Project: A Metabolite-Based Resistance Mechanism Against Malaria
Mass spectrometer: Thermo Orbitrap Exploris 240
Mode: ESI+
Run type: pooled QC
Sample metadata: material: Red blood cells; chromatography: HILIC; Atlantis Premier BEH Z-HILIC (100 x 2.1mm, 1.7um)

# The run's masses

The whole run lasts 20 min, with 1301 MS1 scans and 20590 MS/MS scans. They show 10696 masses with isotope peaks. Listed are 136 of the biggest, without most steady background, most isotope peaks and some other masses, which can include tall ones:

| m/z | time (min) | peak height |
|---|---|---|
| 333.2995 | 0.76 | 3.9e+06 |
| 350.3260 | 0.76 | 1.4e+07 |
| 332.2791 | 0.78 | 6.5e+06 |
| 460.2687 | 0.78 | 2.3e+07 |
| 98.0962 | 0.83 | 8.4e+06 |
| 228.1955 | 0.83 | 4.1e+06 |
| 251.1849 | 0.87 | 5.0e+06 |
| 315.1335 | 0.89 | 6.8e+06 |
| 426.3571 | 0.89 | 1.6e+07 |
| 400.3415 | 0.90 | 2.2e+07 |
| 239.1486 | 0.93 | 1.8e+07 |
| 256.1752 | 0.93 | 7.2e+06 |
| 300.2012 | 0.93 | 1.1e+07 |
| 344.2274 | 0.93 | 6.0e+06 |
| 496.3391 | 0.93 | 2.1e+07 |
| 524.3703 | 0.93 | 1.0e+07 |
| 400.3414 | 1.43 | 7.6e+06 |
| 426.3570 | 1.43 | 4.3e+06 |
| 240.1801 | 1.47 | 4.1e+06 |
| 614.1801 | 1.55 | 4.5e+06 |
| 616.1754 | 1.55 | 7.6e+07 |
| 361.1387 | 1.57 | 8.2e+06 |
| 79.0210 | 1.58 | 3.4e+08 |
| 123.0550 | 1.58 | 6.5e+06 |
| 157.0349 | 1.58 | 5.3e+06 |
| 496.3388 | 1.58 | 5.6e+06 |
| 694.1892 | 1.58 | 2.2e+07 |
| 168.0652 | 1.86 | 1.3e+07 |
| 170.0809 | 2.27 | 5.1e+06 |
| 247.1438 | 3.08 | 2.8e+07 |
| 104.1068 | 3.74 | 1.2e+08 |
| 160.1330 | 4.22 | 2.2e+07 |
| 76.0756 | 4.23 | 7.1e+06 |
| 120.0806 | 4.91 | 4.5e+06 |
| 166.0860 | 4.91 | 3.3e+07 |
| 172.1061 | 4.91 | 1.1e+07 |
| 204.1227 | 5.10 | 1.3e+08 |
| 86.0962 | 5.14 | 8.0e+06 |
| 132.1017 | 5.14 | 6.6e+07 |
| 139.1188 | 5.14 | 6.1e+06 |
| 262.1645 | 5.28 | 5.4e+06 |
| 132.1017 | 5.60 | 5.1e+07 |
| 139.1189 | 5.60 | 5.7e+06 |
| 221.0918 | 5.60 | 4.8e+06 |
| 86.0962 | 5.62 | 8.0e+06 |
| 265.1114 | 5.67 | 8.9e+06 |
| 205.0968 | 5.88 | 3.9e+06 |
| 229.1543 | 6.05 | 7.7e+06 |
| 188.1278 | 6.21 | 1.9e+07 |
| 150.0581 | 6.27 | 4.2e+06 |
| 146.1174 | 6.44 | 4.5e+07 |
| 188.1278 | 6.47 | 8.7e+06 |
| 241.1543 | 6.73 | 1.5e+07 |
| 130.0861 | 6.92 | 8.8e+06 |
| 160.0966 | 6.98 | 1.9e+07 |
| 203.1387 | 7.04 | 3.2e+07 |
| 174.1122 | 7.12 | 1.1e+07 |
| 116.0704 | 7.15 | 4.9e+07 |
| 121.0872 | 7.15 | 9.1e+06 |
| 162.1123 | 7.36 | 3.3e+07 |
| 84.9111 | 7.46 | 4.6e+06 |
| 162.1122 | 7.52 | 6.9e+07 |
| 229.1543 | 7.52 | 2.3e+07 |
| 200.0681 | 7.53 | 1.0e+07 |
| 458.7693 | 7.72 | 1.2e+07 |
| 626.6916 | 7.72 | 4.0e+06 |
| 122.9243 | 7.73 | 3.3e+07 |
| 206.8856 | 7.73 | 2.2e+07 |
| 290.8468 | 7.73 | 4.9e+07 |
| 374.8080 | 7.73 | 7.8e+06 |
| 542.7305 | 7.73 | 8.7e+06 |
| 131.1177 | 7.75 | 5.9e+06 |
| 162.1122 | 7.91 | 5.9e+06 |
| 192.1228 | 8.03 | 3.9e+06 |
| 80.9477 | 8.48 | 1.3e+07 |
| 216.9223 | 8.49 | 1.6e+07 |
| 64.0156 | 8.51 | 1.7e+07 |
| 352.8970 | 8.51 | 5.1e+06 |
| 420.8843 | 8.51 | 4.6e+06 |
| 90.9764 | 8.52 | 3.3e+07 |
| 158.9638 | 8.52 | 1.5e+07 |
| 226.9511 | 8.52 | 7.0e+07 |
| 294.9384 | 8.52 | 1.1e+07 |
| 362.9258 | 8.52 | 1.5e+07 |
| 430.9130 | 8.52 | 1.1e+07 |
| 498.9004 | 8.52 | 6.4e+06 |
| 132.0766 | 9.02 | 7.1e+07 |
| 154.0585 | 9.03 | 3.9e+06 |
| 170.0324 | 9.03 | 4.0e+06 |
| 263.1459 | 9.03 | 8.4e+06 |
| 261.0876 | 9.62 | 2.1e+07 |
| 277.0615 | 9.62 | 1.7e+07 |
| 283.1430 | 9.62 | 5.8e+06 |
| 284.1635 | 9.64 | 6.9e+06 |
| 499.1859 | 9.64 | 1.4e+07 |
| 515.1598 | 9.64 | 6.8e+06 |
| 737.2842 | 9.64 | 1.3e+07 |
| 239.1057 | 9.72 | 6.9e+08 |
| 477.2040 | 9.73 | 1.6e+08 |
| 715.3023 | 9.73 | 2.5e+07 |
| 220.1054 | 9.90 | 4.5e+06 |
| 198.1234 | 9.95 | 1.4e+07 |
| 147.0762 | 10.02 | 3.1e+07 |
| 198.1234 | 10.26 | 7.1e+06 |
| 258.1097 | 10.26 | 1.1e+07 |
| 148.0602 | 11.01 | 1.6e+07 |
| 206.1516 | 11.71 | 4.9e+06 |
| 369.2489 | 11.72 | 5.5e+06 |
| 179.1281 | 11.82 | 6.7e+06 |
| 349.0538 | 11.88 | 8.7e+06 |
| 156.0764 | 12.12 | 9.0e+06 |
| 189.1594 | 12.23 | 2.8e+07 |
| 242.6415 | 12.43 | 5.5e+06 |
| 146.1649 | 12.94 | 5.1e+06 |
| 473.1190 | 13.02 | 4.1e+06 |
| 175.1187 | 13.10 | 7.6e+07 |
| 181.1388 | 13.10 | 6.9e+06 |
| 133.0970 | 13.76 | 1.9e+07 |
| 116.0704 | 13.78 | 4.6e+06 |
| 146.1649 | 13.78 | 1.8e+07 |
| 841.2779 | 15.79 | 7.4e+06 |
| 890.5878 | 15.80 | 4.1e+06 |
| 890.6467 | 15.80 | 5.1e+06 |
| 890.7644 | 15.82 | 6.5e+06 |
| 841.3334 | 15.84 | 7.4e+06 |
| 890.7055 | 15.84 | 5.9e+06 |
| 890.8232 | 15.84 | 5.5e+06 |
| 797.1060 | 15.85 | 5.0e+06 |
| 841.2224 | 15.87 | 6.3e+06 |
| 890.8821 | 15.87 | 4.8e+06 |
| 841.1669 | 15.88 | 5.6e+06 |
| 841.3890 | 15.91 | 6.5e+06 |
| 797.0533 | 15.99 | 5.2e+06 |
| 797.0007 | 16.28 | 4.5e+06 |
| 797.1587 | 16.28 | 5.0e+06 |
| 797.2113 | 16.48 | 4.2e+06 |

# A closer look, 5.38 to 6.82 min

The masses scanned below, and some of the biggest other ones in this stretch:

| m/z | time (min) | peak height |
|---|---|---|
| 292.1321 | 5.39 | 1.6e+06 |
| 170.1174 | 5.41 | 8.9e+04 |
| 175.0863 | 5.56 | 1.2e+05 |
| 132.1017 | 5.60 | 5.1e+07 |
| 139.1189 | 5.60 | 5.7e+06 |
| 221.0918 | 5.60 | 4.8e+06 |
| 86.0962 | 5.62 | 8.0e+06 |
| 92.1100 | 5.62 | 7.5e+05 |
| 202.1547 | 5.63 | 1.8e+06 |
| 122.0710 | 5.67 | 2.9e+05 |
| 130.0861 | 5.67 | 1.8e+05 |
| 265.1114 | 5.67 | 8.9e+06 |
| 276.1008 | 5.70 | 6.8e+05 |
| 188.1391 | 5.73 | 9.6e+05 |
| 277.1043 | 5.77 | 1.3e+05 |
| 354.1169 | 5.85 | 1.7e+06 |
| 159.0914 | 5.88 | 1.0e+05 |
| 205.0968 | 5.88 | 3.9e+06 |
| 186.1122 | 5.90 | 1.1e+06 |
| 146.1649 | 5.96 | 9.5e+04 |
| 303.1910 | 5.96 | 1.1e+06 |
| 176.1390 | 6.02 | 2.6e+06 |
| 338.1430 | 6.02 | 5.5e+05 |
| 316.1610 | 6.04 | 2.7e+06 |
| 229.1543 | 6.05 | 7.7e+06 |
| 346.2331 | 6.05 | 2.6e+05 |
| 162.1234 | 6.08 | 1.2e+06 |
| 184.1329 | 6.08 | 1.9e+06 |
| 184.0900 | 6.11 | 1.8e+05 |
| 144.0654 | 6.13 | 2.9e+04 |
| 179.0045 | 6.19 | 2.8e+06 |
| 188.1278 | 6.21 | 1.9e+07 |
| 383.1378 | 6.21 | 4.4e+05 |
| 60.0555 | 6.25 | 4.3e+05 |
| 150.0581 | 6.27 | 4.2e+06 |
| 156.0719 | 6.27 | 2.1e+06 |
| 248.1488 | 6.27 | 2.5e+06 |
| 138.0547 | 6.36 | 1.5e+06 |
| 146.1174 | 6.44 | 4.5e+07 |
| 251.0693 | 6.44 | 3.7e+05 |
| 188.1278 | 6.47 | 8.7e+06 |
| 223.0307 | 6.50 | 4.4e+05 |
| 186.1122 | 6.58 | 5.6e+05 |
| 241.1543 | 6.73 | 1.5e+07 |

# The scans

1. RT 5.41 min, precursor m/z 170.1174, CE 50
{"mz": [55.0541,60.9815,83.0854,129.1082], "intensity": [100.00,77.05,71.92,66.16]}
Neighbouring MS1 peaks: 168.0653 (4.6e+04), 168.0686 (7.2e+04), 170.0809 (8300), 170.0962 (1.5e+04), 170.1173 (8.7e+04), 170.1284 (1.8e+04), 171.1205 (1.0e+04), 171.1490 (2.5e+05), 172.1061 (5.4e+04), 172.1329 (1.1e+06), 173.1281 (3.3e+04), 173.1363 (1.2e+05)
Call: The ion is C9H16NO2+.
Peaks: 55.0541 = C4H7+; 83.0854 = C6H11+ loss of C3H5NO2

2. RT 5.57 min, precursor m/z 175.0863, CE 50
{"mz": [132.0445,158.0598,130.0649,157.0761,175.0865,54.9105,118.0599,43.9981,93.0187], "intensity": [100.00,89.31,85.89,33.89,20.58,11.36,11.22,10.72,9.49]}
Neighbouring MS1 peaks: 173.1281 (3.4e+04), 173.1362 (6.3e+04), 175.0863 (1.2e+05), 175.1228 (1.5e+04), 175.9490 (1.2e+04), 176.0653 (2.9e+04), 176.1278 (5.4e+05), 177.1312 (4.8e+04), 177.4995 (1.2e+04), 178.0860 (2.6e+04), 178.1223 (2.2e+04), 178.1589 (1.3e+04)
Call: The ion is C10H11N2O+. May be an in-source fragment.
Peaks: 130.0649 = C9H8N+ loss of CH3NO; 132.0445 = C8H6NO+ loss of C2H5N; 157.0761 = C10H9N2+ loss of H2O; 158.0598 = C10H8NO+ loss of NH3; 175.0865 = precursor

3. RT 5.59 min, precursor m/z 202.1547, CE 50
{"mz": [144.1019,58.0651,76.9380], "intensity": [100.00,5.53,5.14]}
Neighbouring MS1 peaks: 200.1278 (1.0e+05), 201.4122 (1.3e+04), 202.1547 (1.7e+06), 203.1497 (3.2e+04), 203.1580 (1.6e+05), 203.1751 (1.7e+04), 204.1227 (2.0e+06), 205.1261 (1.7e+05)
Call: The ion is C9H20N3O2+.
Peaks: 58.0651 = C3H8N+; 144.1019 = C7H14NO2+ loss of C2H6N2

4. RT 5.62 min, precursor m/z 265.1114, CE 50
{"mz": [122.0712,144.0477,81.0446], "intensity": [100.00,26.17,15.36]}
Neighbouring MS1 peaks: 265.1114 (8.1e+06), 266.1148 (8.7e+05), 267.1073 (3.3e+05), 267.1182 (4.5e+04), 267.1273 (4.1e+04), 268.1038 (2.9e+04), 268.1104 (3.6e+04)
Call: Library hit: Thiamine; C12H17N4OS; [M]+; Cc1ncc(C[n+]2csc(CCO)c2C)c(=N)[nH]1. Regioisomers cannot be ruled out by MS2. Belongs to Diazines.
Peaks: 81.0446 = C4H5N2+; 122.0712 = C6H8N3+ (piece *Cc1cnc(C)[nH]c1=N); 144.0477 = C6H10NOS+

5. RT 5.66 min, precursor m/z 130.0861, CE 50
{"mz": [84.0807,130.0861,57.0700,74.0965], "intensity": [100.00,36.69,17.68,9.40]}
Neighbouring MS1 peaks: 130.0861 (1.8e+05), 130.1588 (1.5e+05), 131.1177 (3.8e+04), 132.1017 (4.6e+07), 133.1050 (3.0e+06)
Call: Likely formula C6H11NO2 ([M+H]+, ion C6H12NO2+). Class: Carboxylic acids and derivatives.
Peaks: 57.0700 = C4H9+ loss of C2H3NO2; 74.0965 = C4H12N+ loss of C2O2; 84.0807 = C5H10N+ loss of CH2O2; 130.0861 = precursor

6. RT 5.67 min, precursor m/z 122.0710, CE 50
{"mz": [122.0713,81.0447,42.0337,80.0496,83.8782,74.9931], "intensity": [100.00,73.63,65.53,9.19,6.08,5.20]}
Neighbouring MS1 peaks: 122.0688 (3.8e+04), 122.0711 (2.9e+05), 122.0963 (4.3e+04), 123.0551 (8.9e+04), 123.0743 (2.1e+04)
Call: Appears at about the same time as scan 4, which has this ion among its fragments, so it may be a piece broken off in the ion source. From this scan alone: The ion is C6H8N3+.
Peaks: 42.0337 = C2H4N+ loss of C4H4N2; 80.0496 = C5H6N+ loss of CH2N2; 81.0447 = C4H5N2+ loss of C2H3N; 122.0713 = precursor

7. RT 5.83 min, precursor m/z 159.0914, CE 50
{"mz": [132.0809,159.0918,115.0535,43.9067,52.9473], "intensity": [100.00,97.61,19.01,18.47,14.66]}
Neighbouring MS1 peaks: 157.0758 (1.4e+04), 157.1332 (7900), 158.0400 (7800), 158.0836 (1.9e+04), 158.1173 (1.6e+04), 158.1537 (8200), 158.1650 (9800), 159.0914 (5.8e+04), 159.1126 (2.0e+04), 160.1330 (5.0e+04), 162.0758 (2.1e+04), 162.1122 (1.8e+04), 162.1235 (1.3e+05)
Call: Likely formula C10H10N2 ([M+H]+, ion C10H11N2+).
Peaks: 115.0535 = C9H7+ loss of CH4N2; 132.0809 = C9H10N+ loss of HCN; 159.0918 = precursor
Candidates for C10H10N2 [M+H]+, with the chance of each: 1,2,3,4-tetrahydroisoquinoline-4-carbonitrile, N#CC1CNCc2ccccc21 (0.16); 6-methyl-5,7-dihydrocyclopenta[b]pyridine-6-carbonitrile, CC1(C#N)Cc2cccnc2C1 (0.05); N-(1-phenylprop-2-enylidene)methanimidamide, C=CC(=NC=N)c1ccccc1 (0.04); not listed (0.75)

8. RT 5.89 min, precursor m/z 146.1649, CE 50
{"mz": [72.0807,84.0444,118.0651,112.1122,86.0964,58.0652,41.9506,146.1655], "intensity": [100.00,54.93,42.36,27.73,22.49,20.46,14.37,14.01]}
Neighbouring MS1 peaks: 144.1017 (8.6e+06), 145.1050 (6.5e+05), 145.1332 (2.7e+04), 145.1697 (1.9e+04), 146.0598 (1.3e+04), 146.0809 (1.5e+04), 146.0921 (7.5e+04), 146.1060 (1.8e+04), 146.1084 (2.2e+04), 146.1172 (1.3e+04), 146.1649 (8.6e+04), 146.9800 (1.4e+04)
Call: Likely formula C7H19N3 ([M+H]+, ion C7H20N3+). Class: Organonitrogen compounds.
Peaks: 58.0652 = C3H8N+ loss of C4H12N2; 72.0807 = C4H10N+ loss of C3H10N2; 86.0964 = C5H12N+ loss of C2H8N2; 146.1655 = precursor

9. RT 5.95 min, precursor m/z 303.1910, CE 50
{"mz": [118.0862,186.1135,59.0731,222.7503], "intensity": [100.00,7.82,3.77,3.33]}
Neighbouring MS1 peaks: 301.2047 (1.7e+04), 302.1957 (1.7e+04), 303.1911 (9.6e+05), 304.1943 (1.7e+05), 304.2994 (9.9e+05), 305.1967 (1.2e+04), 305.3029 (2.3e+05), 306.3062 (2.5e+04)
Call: The ion is C14H27N2O5+.
Peaks: 118.0862 = C5H12NO2+

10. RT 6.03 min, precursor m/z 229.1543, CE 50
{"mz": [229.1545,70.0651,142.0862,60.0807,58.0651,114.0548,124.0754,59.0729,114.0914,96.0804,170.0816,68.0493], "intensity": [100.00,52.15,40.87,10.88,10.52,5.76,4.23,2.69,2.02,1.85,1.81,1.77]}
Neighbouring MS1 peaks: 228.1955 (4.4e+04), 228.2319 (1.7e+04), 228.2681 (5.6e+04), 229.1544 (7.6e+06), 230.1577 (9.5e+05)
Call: The ion is C11H21N2O3+. Class: Carboxylic acids and derivatives.
Peaks: 58.0651 = C3H8N+; 60.0807 = C3H10N+; 70.0651 = C4H8N+; 114.0548 = C5H8NO2+; 124.0754 = C7H10NO+; 142.0862 = C7H12NO2+ loss of C4H9NO; 229.1545 = precursor

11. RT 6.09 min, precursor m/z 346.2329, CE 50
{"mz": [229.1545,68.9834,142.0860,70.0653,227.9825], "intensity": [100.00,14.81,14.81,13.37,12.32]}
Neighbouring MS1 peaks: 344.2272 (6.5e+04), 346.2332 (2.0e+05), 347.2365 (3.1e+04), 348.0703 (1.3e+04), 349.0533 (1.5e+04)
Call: The ion is C16H32N3O5+.
Peaks: 70.0653 = C4H8N+; 142.0860 = C7H12NO2+; 229.1545 = C11H21N2O3+
Candidates for C16H28N2O5 [M+NH4]+, with the chance of each: CC(C)C(NC(=O)C1CCCN(C(=O)OC(C)(C)C)C1)C(=O)O (0.13); not listed (0.87)

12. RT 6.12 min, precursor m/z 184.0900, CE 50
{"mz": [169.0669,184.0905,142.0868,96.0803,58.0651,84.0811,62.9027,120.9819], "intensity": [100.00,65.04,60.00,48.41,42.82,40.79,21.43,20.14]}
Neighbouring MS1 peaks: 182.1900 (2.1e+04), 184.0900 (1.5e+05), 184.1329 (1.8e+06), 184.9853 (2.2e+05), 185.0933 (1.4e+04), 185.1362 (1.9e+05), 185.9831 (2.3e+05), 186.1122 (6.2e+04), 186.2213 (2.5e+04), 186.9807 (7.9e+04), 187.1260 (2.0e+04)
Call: The ion is C8H14N3S+.
Peaks: 58.0651 = C3H8N+; 84.0811 = C5H10N+; 96.0803 = C6H10N+ loss of C2H4N2S; 169.0669 = C7H11N3S+•; 184.0905 = precursor

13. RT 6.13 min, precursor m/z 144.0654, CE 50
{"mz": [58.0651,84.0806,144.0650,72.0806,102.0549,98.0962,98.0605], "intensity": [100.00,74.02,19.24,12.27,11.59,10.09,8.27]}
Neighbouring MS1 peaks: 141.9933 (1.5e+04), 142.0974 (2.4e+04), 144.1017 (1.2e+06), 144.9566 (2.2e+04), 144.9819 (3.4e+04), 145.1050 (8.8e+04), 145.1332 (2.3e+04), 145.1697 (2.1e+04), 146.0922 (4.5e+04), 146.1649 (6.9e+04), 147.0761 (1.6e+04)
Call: The ion is C6H10NO3+.
Peaks: 58.0651 = C3H8N+ loss of C3H2O3; 72.0806 = C4H10N+ loss of C2O3; 98.0605 = C5H8NO+ loss of CH2O2; 102.0549 = C4H8NO2+ loss of C2H2O; 144.0650 = precursor

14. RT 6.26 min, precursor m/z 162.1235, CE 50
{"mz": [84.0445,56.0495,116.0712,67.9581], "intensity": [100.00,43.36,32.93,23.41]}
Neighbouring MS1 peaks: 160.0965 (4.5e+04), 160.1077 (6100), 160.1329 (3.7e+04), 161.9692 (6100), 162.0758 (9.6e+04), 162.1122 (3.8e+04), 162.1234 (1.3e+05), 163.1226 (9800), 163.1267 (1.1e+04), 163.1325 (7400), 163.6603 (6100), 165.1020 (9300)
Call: The ion is C6H16N3O2+.
Peaks: 56.0495 = C3H6N+; 84.0445 = C4H6NO+; 116.0712 = C5H10NO2+ loss of CH6N2

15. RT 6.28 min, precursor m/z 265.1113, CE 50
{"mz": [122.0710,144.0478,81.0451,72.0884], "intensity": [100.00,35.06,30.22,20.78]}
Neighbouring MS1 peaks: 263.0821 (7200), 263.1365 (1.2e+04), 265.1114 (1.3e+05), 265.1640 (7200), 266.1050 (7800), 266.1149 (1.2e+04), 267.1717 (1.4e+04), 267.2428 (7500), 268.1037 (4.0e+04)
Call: The ion is C12H17N4OS+. Class: Diazines.
Peaks: 81.0451 = C4H5N2+; 122.0710 = C6H8N3+; 144.0478 = C6H10NOS+

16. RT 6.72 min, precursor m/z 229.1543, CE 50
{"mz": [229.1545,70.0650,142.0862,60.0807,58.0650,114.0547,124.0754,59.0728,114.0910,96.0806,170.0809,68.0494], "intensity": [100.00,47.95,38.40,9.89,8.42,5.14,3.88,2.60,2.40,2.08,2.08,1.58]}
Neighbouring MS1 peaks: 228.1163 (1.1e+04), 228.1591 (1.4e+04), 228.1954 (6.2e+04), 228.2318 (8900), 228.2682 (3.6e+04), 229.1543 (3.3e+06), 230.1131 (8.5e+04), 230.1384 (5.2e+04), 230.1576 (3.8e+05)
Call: The ion is C11H21N2O3+. Class: Carboxylic acids and derivatives.
Peaks: 58.0650 = C3H8N+; 60.0807 = C3H10N+; 70.0650 = C4H8N+; 96.0806 = C6H10N+; 114.0547 = C5H8NO2+; 114.0910 = C6H12NO+; 124.0754 = C7H10NO+; 142.0862 = C7H12NO2+ loss of C4H9NO; 170.0809 = C8H12NO3+ loss of C3H9N; 229.1545 = precursor

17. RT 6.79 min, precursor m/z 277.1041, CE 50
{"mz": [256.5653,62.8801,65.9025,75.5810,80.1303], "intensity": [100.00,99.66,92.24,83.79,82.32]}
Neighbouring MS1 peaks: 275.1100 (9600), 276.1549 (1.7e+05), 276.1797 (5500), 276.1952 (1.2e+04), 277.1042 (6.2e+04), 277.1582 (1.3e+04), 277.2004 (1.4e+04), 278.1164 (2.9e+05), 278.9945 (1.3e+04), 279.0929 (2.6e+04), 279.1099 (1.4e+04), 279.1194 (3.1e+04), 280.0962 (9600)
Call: The ion is C10H22KO6+. Another ion of the same compound would help confirm this. Some main peaks are unassigned, so the spectrum may be mixed.

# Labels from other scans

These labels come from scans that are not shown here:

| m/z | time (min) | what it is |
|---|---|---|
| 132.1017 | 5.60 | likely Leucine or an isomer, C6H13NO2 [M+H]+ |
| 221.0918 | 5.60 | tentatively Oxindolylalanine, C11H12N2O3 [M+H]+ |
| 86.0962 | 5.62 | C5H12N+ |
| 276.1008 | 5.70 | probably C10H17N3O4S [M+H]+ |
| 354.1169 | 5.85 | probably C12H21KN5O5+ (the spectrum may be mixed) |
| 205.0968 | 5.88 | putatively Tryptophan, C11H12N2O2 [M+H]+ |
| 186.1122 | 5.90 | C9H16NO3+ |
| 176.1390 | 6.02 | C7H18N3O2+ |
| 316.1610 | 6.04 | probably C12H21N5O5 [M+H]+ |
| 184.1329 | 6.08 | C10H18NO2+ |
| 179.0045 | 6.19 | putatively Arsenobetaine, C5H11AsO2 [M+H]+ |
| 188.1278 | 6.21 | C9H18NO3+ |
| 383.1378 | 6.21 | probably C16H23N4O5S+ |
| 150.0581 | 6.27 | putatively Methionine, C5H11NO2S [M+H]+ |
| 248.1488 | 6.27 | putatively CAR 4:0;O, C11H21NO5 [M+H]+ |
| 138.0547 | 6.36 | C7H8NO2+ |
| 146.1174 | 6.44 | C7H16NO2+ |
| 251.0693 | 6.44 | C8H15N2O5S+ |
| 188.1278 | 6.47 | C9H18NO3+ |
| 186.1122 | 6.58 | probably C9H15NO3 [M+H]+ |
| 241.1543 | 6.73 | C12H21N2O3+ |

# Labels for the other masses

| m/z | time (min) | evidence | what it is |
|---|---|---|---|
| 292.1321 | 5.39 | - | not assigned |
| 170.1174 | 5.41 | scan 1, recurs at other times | C9H16NO2+ (perhaps background, or a peak's tail) |
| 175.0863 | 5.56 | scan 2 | C10H11N2O+ |
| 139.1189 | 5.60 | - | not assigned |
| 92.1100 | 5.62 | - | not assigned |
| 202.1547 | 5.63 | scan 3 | C9H20N3O2+ |
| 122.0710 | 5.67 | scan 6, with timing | C6H8N3+, probably an in-source fragment of the molecule that gives 265.1114 (putatively Thiamine) |
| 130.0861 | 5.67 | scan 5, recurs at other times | probably C6H11NO2 [M+H]+ (perhaps background, or a peak's tail) |
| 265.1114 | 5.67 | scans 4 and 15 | putatively Thiamine, C12H17N4OS [M]+ |
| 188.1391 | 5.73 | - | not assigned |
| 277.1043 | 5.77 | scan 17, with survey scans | probably an isotope peak of 276.1008, and not the ion that its scan alone suggests |
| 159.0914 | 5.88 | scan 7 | probably C10H10N2 [M+H]+ |
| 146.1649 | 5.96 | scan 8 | probably C7H19N3 [M+H]+ |
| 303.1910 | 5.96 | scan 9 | C14H27N2O5+ |
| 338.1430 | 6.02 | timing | probably [M+Na]+ of the molecule that gives 316.1610 (C12H21N5O5) |
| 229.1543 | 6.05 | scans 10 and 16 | C11H21N2O3+ |
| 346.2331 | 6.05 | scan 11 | C16H32N3O5+ |
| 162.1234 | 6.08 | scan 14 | C6H16N3O2+ |
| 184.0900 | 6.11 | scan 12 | C8H14N3S+ |
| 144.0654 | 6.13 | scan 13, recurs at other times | C6H10NO3+ (perhaps background, or a peak's tail) |
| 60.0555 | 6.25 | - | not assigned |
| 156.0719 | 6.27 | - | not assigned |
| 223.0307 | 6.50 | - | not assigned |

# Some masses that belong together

- At 5.67 min, 2 masses probably come from one molecule, putatively Thiamine (C12H17N4OS): 265.1114 [M]+ and 122.0710 fragment.
- At 6.04 min, 2 masses probably come from one molecule, C12H21N5O5: 316.1610 [M+H]+ and 338.1430 [M+Na]+.